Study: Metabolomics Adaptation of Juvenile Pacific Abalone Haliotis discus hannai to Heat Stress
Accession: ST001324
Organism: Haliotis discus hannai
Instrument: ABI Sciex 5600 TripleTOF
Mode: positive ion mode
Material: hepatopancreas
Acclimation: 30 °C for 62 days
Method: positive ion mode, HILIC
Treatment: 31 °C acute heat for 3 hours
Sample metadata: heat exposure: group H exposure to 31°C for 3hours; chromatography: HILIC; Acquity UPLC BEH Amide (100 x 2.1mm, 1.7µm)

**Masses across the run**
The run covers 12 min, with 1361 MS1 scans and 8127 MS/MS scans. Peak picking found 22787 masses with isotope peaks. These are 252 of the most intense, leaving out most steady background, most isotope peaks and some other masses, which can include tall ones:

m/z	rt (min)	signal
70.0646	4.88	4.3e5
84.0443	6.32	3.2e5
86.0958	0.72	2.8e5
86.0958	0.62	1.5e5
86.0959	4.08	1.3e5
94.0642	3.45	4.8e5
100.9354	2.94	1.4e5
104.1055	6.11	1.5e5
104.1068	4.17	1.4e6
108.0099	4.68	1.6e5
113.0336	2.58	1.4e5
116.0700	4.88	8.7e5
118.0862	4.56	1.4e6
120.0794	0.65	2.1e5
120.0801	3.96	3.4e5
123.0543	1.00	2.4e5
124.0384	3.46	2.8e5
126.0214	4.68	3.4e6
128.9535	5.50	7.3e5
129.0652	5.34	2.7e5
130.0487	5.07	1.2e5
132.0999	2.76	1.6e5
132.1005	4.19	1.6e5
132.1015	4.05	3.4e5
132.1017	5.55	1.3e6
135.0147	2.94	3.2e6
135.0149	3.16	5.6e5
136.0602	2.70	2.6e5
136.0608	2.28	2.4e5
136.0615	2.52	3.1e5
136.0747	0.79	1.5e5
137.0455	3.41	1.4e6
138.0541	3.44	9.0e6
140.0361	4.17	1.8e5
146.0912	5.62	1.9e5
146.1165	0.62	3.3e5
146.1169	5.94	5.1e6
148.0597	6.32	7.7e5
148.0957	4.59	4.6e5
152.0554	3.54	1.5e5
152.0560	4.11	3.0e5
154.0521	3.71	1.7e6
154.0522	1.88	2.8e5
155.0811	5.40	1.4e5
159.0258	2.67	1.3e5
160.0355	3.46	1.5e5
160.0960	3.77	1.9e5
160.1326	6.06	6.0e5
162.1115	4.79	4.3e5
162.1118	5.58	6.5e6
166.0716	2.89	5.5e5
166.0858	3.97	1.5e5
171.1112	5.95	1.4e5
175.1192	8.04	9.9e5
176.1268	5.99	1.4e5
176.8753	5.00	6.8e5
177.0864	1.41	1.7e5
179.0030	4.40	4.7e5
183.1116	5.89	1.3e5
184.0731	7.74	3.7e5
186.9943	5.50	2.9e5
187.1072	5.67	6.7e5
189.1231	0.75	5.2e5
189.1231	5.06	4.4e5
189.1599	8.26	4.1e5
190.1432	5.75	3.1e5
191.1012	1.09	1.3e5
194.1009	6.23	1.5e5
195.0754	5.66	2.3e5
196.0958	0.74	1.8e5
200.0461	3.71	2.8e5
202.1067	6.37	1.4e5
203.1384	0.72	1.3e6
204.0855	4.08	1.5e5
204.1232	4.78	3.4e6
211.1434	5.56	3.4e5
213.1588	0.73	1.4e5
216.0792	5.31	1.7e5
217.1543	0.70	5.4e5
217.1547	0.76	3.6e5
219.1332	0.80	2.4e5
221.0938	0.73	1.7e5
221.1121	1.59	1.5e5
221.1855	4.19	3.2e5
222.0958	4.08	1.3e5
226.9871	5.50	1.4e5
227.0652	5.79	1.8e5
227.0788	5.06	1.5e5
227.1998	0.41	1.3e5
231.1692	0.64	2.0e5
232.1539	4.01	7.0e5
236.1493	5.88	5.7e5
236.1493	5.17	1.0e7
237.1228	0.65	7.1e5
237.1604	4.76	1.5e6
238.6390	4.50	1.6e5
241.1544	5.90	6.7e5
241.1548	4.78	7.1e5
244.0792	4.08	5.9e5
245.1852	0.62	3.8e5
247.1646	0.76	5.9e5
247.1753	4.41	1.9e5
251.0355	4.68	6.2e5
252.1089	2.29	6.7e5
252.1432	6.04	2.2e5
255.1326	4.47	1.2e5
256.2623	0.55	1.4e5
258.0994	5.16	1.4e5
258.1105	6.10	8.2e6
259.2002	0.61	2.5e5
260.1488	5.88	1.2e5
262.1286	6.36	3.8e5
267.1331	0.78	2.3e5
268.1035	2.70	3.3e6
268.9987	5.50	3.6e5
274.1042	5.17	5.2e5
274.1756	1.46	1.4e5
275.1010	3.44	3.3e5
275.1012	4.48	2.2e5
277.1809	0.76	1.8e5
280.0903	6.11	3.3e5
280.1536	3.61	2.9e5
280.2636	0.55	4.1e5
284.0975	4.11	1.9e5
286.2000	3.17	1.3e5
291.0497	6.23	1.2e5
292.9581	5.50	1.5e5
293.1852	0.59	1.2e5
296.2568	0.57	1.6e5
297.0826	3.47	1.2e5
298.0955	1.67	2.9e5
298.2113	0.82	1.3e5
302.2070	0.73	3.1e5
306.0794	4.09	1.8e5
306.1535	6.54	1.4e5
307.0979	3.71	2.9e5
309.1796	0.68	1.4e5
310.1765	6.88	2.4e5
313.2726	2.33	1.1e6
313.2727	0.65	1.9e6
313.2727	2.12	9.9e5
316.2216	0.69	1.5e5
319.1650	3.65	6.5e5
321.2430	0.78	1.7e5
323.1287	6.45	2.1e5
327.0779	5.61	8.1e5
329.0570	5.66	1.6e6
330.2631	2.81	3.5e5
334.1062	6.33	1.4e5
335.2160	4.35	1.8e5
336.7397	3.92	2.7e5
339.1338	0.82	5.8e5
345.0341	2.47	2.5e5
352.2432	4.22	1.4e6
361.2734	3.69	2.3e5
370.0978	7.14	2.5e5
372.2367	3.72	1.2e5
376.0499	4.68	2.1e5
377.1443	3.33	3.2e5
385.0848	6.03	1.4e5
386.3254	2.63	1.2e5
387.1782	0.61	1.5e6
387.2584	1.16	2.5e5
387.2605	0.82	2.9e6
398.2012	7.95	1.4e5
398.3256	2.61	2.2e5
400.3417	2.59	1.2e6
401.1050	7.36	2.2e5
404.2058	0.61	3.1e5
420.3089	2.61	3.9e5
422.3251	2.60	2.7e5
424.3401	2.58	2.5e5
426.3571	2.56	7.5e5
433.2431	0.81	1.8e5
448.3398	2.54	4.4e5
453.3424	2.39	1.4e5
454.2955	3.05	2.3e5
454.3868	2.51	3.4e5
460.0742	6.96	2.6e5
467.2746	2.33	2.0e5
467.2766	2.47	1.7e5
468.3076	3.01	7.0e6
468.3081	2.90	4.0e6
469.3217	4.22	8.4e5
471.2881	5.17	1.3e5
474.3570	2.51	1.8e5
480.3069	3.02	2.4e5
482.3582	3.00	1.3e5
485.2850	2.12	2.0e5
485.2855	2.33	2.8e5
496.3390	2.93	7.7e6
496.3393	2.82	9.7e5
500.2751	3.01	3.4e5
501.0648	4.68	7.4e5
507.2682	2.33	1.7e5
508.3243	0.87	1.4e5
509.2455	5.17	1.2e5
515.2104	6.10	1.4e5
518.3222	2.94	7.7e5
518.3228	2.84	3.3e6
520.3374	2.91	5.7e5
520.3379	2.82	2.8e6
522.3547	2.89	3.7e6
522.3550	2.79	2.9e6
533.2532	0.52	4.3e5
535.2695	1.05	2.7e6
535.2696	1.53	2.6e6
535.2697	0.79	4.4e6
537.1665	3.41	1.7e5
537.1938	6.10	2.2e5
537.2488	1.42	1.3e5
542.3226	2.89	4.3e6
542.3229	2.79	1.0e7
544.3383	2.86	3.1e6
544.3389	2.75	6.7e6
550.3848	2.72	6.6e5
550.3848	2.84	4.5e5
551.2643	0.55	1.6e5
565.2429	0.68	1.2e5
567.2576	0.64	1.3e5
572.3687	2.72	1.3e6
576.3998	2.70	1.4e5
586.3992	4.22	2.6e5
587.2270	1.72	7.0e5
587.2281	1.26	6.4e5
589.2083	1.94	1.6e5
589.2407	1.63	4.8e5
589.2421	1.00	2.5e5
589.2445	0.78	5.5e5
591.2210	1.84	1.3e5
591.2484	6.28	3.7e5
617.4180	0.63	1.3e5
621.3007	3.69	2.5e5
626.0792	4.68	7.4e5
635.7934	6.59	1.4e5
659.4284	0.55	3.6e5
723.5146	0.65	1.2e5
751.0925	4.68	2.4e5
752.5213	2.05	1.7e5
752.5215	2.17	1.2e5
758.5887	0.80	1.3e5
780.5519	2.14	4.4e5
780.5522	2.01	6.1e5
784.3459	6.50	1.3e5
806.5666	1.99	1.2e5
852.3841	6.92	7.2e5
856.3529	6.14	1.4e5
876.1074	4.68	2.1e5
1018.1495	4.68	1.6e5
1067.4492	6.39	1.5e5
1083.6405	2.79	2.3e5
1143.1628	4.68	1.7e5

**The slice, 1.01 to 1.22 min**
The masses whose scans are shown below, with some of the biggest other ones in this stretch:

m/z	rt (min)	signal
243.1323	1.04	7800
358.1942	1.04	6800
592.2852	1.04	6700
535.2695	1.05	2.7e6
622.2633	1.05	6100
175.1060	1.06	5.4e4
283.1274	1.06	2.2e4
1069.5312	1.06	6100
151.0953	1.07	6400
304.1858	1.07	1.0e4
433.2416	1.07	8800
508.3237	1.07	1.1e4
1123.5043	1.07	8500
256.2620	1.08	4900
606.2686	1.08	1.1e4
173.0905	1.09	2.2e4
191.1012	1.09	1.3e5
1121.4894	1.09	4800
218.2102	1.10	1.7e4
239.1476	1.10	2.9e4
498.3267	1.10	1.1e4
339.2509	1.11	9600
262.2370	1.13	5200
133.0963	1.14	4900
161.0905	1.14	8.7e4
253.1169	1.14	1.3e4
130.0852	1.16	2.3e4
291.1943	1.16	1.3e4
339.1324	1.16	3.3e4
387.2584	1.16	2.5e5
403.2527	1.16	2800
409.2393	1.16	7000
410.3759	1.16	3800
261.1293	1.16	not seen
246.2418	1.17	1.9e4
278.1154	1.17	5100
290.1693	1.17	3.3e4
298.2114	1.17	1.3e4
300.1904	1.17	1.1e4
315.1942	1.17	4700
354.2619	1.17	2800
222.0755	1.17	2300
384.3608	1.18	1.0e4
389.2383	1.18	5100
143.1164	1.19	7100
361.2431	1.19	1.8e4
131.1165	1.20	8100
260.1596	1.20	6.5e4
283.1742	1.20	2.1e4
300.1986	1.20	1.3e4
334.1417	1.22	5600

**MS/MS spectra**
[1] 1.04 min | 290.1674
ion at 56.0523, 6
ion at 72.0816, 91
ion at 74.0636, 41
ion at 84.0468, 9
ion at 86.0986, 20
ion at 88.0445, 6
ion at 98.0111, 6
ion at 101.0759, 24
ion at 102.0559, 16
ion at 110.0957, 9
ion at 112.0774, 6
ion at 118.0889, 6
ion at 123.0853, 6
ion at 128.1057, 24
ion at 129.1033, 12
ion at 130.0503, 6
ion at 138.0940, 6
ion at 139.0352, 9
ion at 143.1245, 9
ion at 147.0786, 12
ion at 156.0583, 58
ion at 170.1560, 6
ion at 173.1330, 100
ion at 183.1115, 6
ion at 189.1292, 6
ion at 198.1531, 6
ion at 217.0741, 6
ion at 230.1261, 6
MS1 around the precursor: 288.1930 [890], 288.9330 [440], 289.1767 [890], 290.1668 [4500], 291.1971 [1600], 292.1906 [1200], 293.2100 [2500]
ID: Likely formula C12H23N3O5 ([M+H]+, ion C12H24N3O5+). This scan alone may not settle the call. Confidence 0.90.
Ranked candidates for C12H23N3O5 [M+H]+:
- Ser-Ile-Ala, CCC(C)C(NC(=O)C(N)CO)C(=O)NC(C)C(=O)O: 6%
- Leu-Ser-Ala, CC(C)CC(N)C(=O)NC(CO)C(=O)NC(C)C(=O)O: 5%
- Ser-Leu-Ala, CC(C)CC(NC(=O)C(N)CO)C(=O)NC(C)C(=O)O: 4%
- none of these: 85%
Annotated peaks:
- 72.0816 C4H10N+
- 86.0986 C5H12N+
- 102.0559 C4H8NO2+ loss of C8H16N2O3
- 112.0774 C6H10NO+ loss of C6H14N2O4
- 129.1033 C6H13N2O+ loss of C6H11NO4
- 130.0503 C5H8NO3+ loss of C7H16N2O2
- 138.0940 C8H12NO+ loss of C4H12N2O4
- 139.0352 C2H7N2O5+ loss of C10H17N
- 147.0786 C5H11N2O3+ loss of C7H13NO2
- 170.1560 C10H20NO+ loss of C2H4N2O4

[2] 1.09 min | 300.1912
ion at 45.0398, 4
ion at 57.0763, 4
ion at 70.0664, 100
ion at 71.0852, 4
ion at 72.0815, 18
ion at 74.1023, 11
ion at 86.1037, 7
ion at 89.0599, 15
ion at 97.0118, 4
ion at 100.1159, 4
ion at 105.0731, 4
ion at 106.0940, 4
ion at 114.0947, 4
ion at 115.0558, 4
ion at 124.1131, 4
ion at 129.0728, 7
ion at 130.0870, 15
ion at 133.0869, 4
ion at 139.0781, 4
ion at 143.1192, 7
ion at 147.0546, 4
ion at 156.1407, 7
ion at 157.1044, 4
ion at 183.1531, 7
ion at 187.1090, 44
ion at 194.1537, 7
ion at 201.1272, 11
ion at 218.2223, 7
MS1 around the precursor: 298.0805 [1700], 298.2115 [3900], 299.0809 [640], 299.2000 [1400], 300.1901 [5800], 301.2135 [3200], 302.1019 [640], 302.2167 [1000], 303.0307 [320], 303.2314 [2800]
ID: Likely formula C14H25N3O4 ([M+H]+, ion C14H26N3O4+). Confidence 0.74. Class: Carboxylic acids and derivatives.
Ranked candidates for C14H25N3O4 [M+H]+:
- Ile-Pro-Ala, CCC(C)C(N)C(=O)N1CCCC1C(=O)NC(C)C(=O)O: 14%
- Leu-Pro-Ala, CC(C)CC(N)C(=O)N1CCCC1C(=O)NC(C)C(=O)O: 8%
- Ala-Pro-Ile, CCC(C)C(NC(=O)C1CCCN1C(=O)C(C)N)C(=O)O: 6%
- none of these: 72%
Annotated peaks:
- 70.0664 C4H8N+
- 72.0815 C4H10N+
- 130.0870 C6H12NO2+ loss of C8H14N2O2
- 143.1192 C7H15N2O+ loss of C7H11NO3
- 156.1407 C9H18NO+ loss of C5H8N2O3
- 187.1090 C8H15N2O3+ loss of C6H11NO
- 194.1537 C12H20NO+ loss of C2H6N2O3

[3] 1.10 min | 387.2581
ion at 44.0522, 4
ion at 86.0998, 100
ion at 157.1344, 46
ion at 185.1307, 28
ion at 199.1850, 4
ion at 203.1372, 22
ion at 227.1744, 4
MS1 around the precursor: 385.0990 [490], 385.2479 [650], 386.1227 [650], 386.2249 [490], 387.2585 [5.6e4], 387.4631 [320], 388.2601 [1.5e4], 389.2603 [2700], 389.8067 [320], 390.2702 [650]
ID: Best ion formula, uncertain: C18H35N4O5+. This spectrum alone may not be enough to confirm it. Some main peaks are unassigned, so the spectrum may be mixed.

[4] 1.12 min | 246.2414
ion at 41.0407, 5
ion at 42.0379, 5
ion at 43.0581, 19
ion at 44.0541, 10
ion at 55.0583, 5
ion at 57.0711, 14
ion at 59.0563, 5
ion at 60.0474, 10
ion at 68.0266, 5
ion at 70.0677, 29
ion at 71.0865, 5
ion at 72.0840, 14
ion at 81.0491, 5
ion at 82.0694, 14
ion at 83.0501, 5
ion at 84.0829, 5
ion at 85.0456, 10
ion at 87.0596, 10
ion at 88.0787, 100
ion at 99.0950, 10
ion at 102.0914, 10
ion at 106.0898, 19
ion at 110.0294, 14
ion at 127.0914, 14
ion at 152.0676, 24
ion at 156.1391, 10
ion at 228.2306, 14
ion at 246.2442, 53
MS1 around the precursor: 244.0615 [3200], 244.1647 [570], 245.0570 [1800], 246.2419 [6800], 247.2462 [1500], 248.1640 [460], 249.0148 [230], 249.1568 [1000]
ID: Best ion formula, uncertain: C14H32NO2+. This scan alone may not settle the call. Some main peaks are unassigned, so the spectrum may be mixed.

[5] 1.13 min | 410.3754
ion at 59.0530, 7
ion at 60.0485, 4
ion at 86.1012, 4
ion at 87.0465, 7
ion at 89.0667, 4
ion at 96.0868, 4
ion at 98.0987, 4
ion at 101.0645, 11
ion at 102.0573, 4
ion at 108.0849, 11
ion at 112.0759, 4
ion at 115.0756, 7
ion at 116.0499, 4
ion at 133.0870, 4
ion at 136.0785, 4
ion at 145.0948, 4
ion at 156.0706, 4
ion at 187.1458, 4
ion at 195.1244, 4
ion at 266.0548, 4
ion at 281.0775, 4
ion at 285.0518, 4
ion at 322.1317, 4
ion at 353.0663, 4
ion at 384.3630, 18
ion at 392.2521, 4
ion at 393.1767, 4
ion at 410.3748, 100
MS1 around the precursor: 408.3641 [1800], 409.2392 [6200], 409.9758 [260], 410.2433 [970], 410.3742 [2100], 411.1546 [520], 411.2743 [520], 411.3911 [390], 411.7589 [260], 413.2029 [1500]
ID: Small ions: 102.0573 C4H8NO2+, 98.0987 C6H12N+. No formula scored well. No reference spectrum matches.

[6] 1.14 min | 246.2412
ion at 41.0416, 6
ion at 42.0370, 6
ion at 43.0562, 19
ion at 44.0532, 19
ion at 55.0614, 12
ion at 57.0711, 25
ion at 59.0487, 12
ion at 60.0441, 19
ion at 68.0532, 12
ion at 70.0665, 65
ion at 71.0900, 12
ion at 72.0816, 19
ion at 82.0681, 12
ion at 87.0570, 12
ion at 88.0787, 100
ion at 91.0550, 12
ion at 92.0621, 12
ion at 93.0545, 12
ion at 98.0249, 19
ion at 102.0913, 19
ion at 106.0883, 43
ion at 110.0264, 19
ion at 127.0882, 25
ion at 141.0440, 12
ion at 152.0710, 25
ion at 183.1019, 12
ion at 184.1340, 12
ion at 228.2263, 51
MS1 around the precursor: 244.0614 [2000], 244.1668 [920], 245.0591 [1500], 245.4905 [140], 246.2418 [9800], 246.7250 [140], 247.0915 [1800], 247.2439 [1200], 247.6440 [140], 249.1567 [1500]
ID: Best ion formula, uncertain: C14H32NO2+.

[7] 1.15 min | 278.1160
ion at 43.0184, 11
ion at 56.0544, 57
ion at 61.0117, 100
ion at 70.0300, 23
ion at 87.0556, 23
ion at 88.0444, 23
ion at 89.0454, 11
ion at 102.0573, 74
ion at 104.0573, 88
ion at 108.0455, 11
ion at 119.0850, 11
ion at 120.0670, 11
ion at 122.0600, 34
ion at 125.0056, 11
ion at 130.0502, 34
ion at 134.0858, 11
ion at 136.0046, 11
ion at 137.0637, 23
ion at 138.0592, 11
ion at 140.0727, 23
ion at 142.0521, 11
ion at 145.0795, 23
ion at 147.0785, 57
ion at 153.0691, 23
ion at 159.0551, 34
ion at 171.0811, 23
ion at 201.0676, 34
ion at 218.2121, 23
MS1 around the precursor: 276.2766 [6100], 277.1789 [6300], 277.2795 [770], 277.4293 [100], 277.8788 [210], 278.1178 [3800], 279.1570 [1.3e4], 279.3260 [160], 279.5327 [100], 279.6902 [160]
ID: Small ions: 102.0573 C4H8NO2+, 87.0556 C3H7N2O+, 70.0300 C3H4NO+, 43.0184 C2H3O+. Formula candidates: C10H20N3O4S+ 0.09. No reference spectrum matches.

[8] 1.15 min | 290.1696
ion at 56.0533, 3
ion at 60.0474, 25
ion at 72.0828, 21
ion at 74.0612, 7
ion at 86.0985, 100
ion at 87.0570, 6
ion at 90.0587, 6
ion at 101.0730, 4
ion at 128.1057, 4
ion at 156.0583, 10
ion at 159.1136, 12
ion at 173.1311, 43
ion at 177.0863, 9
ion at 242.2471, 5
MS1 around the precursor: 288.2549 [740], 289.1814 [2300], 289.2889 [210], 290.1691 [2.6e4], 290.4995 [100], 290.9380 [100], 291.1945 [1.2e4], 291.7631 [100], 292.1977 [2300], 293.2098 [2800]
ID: Likely formula C12H23N3O5 ([M+H]+, ion C12H24N3O5+). Confidence 0.95.
Ranked candidates for C12H23N3O5 [M+H]+:
- Ser-Ile-Ala, CCC(C)C(NC(=O)C(N)CO)C(=O)NC(C)C(=O)O: 7%
- Leu-Ser-Ala, CC(C)CC(N)C(=O)NC(CO)C(=O)NC(C)C(=O)O: 5%
- Ser-Leu-Ala, CC(C)CC(NC(=O)C(N)CO)C(=O)NC(C)C(=O)O: 5%
- none of these: 83%
Annotated peaks:
- 72.0828 C4H10N+
- 74.0612 C3H8NO+
- 86.0985 C5H12N+
- 87.0570 C3H7N2O+
- 159.1136 C7H15N2O2+ loss of C5H9NO3
- 173.1311 C8H17N2O2+ loss of C4H7NO3

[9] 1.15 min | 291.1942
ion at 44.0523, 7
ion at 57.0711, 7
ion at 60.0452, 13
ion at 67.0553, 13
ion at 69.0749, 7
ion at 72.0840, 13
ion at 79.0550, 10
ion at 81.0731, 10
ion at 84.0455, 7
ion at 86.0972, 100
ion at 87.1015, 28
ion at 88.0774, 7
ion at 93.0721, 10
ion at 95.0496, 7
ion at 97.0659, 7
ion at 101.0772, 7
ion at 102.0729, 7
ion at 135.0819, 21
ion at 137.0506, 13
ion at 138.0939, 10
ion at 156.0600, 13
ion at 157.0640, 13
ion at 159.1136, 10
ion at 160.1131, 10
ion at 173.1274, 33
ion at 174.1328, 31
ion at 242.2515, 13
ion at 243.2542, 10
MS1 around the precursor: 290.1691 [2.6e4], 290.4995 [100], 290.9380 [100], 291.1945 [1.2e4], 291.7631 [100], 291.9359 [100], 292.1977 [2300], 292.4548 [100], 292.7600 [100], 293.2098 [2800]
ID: Small ions: 93.0721 C7H9+, 88.0774 C4H10NO+, 86.0972 C5H12N+, 84.0455 C4H6NO+, 79.0550 C6H7+, 67.0553 C5H7+, 60.0452 C2H6NO+, 57.0711 C4H9+. No formula scored well. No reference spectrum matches.

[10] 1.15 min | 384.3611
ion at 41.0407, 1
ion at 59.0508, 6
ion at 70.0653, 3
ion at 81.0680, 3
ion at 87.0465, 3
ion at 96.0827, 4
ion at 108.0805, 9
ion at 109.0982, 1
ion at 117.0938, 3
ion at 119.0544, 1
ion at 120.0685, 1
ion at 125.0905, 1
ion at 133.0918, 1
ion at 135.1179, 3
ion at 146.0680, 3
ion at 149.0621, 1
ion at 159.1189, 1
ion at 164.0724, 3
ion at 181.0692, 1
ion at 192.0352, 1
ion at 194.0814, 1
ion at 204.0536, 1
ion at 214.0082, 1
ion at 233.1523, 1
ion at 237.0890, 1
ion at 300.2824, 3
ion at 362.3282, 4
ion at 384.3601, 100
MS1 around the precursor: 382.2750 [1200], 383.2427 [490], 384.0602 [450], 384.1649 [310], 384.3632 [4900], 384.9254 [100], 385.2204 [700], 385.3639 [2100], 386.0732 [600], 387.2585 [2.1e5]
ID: Small ions: 159.1189 C12H15+, 96.0827 C6H10N+, 70.0653 C4H8N+, 59.0508 C3H7O+. No formula scored well. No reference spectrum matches.

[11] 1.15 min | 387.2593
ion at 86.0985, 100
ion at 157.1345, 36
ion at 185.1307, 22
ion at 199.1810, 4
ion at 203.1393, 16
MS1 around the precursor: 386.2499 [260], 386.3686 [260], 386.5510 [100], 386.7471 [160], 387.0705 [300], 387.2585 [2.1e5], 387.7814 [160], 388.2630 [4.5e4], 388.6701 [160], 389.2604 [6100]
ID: Likely formula C18H34N4O5 ([M+H]+, ion C18H35N4O5+). Confidence 0.94.
Ranked candidates for C18H34N4O5 [M+H]+:
- CCC(C)C(N)C(=O)NC(C)C(=O)NC(C)C(=O)NC(C(=O)O)C(C)CC: 5%
- CC(C)CC(N)C(=O)NC(C)C(=O)NC(C)C(=O)NC(CC(C)C)C(=O)O (in silico): 4%
- CC(C)CC(NC(=O)C(C)NC(=O)C(CC(C)C)NC(=O)C(C)N)C(=O)O: 4%
- none of these: 87%
Annotated peaks:
- 86.0985 C5H12N+
- 157.1345 C8H17N2O+
- 185.1307 C9H17N2O2+
- 203.1393 C9H19N2O3+ loss of C9H16N2O2

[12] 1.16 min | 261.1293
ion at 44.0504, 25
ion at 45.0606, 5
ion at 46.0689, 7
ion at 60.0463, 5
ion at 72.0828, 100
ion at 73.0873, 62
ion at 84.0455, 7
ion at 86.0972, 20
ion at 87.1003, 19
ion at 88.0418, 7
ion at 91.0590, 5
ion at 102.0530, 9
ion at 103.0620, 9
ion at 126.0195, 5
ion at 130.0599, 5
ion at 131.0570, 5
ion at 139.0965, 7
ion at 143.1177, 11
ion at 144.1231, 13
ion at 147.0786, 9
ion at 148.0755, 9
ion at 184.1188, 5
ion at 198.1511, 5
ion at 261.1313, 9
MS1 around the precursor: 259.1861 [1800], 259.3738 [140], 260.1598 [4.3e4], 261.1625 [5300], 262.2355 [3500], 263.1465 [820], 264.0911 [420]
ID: Small ions: 86.0972 C5H12N+, 84.0455 C4H6NO+, 72.0828 C4H10N+, 44.0504 C2H6N+. No formula scored well. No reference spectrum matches.

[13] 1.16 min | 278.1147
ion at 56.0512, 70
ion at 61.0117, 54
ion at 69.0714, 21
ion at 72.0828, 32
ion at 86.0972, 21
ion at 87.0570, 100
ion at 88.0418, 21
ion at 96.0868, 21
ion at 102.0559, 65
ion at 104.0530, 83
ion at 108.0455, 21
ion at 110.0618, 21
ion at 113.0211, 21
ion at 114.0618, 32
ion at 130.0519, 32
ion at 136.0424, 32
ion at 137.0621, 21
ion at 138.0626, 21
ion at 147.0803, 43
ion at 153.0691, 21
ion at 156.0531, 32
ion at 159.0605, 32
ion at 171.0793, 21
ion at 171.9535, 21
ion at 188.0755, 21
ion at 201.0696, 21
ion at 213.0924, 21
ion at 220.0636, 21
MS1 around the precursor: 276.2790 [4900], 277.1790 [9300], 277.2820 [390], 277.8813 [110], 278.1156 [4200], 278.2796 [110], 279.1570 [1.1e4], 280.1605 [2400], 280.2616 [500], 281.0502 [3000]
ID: Formula candidates: C10H20N3O4S+ 0.59. The first would be C10H19N3O4S as [M+H]+. Assuming C10H20N3O4S+: fragments: 220.0636 C8H14NO4S+, 213.0924 C6H17N2O4S+, 201.0696 C8H13N2O2S+, 188.0755 C8H14NO2S+, 171.0793 C7H11N2O3+, 159.0605 C6H11N2OS+, 153.0691 C4H13N2O2S+, 137.0621 C8H9O2+, 136.0424 C4H10NO2S+, 130.0519 C5H8NO3+, 110.0618 C6H8NO+, 108.0455 C6H6NO+, 104.0530 C4H10NS+, 102.0559 C4H8NO2+, 87.0570 C3H7N2O+, 86.0972 C5H12N+, 72.0828 C4H10N+, 69.0714 C5H9+, 61.0117 C2H5S+, 56.0512 C3H6N+. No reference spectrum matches.

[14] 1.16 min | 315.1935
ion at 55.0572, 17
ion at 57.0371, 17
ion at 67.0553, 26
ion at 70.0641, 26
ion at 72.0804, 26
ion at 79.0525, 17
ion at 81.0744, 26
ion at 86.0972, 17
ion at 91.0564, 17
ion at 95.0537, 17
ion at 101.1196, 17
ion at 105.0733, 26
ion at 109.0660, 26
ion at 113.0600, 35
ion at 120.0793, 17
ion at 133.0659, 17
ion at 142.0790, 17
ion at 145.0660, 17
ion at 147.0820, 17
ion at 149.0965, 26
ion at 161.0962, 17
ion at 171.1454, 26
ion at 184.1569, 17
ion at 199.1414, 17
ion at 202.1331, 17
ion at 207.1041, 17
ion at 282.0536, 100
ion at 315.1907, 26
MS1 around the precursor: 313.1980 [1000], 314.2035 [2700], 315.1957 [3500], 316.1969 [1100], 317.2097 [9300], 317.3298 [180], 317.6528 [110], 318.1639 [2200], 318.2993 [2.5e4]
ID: Small ions: 86.0972 C5H12N+, 72.0804 C4H10N+, 70.0641 C4H8N+, 67.0553 C5H7+. No formula scored well. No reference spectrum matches.

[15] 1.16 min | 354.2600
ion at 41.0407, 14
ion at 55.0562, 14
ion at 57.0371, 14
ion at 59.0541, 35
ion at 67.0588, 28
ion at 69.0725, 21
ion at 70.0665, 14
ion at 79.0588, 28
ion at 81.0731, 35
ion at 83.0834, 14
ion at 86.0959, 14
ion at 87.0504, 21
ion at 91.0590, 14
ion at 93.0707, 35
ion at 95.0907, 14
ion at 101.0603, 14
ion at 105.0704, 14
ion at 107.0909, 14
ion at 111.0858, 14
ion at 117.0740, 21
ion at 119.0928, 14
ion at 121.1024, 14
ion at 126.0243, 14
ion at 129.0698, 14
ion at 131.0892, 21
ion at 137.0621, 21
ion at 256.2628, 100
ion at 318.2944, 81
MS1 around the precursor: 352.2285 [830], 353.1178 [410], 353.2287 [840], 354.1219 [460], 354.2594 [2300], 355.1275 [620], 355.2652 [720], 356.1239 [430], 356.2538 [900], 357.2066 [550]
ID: Best ion formula, uncertain: C20H36NO4+. Some main peaks are unassigned, so the spectrum may be mixed.

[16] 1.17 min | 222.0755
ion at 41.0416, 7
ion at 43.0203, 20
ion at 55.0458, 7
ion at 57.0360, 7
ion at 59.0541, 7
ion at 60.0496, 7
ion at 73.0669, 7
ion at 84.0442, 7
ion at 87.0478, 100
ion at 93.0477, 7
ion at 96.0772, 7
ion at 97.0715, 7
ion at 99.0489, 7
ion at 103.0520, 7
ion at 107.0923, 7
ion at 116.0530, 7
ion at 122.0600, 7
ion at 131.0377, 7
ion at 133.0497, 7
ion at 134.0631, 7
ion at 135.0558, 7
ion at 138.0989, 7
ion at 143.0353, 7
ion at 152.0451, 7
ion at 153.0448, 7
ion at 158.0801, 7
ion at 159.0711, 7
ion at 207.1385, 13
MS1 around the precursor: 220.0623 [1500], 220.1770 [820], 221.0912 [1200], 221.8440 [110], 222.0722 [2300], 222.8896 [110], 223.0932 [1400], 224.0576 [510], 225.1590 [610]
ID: Small ions: 73.0669 C4H9O+. No formula scored well. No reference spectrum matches.

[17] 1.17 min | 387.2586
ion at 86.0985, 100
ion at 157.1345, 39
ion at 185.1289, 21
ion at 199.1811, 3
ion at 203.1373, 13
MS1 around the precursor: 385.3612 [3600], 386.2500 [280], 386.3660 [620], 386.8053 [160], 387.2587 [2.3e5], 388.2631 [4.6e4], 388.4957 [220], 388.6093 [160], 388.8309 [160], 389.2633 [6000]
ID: Likely formula C18H34N4O5 ([M+H]+, ion C18H35N4O5+). Confidence 0.94. Class: Polypeptides.
Ranked candidates for C18H34N4O5 [M+H]+:
- CCC(C)C(N)C(=O)NC(C)C(=O)NC(C)C(=O)NC(C(=O)O)C(C)CC: 5%
- CC(C)CC(N)C(=O)NC(C)C(=O)NC(C)C(=O)NC(CC(C)C)C(=O)O (in silico): 4%
- CC(C)CC(NC(=O)C(C)NC(=O)C(CC(C)C)NC(=O)C(C)N)C(=O)O: 4%
- none of these: 87%
Annotated peaks:
- 86.0985 C5H12N+
- 157.1345 C8H17N2O+
- 185.1289 C9H17N2O2+

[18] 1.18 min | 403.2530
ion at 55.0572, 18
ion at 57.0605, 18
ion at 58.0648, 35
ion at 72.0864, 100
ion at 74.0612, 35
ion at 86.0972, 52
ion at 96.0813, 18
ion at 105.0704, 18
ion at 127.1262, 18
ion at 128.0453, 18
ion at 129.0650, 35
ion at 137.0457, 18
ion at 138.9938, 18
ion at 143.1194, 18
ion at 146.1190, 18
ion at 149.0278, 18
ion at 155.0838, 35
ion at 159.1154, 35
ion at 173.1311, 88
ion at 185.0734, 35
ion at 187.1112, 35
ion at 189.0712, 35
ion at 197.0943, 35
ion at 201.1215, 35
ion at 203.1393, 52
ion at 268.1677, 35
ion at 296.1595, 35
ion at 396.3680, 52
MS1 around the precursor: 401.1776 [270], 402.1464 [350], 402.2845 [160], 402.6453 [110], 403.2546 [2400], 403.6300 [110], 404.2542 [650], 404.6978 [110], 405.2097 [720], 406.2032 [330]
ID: Small ions: 86.0972 C5H12N+, 74.0612 C3H8NO+, 58.0648 C3H8N+. No formula scored well. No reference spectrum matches.

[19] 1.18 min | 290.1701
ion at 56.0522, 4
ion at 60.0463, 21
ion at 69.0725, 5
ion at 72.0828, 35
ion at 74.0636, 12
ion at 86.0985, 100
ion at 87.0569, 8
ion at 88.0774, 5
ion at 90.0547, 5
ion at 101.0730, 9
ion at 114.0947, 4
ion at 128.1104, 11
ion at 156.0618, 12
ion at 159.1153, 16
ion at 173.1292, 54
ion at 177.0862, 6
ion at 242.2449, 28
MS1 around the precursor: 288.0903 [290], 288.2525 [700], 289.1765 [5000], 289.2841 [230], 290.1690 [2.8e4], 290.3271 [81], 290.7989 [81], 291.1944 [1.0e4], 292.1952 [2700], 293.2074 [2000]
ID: Likely formula C12H23N3O5 ([M+H]+, ion C12H24N3O5+). Confidence 0.95.
Ranked candidates for C12H23N3O5 [M+H]+:
- Ser-Ile-Ala, CCC(C)C(NC(=O)C(N)CO)C(=O)NC(C)C(=O)O: 7%
- Leu-Ser-Ala, CC(C)CC(N)C(=O)NC(CO)C(=O)NC(C)C(=O)O: 5%
- Ser-Leu-Ala, CC(C)CC(NC(=O)C(N)CO)C(=O)NC(C)C(=O)O: 5%
- none of these: 83%
Annotated peaks:
- 60.0463 C2H6NO+
- 72.0828 C4H10N+
- 86.0985 C5H12N+
- 87.0569 C3H7N2O+
- 88.0774 C4H10NO+
- 90.0547 C3H8NO2+
- 101.0730 C4H9N2O+ loss of C8H15NO4
- 159.1153 C7H15N2O2+ loss of C5H9NO3
- 173.1292 C8H17N2O2+ loss of C4H7NO3

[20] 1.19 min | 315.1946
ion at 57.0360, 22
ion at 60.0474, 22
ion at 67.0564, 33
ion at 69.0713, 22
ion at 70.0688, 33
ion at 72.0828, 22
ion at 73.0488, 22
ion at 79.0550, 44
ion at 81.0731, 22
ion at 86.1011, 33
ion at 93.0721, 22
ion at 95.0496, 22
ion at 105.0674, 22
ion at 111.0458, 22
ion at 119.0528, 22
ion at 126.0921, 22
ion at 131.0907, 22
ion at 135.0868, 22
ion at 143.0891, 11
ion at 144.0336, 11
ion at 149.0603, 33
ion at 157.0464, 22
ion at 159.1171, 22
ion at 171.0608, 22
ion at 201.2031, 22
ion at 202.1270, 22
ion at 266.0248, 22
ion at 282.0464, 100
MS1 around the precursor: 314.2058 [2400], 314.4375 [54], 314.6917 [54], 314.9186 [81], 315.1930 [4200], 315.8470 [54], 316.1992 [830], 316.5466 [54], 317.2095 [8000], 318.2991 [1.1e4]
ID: Best ion formula, uncertain: C20H27O3+. Some main peaks are unassigned, so the spectrum may be mixed.

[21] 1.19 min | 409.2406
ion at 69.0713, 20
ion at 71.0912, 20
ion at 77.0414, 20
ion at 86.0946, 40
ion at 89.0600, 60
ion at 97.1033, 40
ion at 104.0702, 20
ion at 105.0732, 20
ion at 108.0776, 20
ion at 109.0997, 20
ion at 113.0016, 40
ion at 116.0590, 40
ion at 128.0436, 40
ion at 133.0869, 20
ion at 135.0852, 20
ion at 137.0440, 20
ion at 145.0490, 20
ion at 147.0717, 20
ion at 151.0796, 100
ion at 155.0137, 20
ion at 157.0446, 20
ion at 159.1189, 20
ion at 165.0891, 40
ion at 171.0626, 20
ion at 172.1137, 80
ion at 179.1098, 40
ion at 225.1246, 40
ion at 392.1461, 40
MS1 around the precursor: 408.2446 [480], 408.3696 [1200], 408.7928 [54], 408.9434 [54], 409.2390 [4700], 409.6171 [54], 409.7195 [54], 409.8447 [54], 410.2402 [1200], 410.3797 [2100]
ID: Small ions: 172.1137 C12H14N+, 159.1189 C12H15+, 104.0702 C4H10NO2+, 97.1033 C7H13+, 89.0600 C4H9O2+, 69.0713 C5H9+. No formula scored well. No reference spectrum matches.

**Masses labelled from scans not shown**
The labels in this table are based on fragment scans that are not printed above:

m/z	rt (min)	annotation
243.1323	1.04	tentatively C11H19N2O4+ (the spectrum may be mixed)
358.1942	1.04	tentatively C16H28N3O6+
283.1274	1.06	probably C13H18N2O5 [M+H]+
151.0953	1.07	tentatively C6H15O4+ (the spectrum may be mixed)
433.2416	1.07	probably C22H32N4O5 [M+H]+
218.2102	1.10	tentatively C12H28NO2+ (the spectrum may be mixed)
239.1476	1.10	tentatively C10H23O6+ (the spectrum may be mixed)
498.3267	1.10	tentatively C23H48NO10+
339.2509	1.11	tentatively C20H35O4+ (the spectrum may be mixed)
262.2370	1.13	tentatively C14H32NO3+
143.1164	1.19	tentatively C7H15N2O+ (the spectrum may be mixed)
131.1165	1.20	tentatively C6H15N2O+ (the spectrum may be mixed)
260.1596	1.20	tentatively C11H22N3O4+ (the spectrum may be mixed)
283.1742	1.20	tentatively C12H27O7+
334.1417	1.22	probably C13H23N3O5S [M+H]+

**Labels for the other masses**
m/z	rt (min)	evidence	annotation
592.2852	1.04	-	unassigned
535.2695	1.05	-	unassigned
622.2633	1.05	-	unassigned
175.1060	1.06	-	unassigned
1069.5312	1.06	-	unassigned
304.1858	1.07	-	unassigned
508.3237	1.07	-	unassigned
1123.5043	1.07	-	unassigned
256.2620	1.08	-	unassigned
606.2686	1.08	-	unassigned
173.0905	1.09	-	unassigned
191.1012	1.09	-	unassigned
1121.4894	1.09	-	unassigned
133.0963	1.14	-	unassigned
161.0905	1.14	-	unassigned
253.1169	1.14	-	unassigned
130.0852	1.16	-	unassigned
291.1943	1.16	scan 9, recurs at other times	unassigned (perhaps background, or a peak's tail)
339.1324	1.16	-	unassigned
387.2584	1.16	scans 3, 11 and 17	probably C18H34N4O5 [M+H]+
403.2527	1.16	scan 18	unassigned
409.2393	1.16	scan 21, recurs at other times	unassigned (perhaps background, or a peak's tail)
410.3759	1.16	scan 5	unassigned
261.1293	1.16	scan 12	unassigned
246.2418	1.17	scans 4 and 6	tentatively C14H32NO2+ (the spectrum may be mixed)
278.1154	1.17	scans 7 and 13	unassigned
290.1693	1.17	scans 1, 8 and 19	probably C12H23N3O5 [M+H]+
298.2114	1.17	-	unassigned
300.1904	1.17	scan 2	probably C14H25N3O4 [M+H]+
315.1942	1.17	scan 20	tentatively C20H27O3+ (the spectrum may be mixed)
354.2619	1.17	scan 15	tentatively C20H36NO4+ (the spectrum may be mixed)
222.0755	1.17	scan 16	unassigned
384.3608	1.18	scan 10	unassigned
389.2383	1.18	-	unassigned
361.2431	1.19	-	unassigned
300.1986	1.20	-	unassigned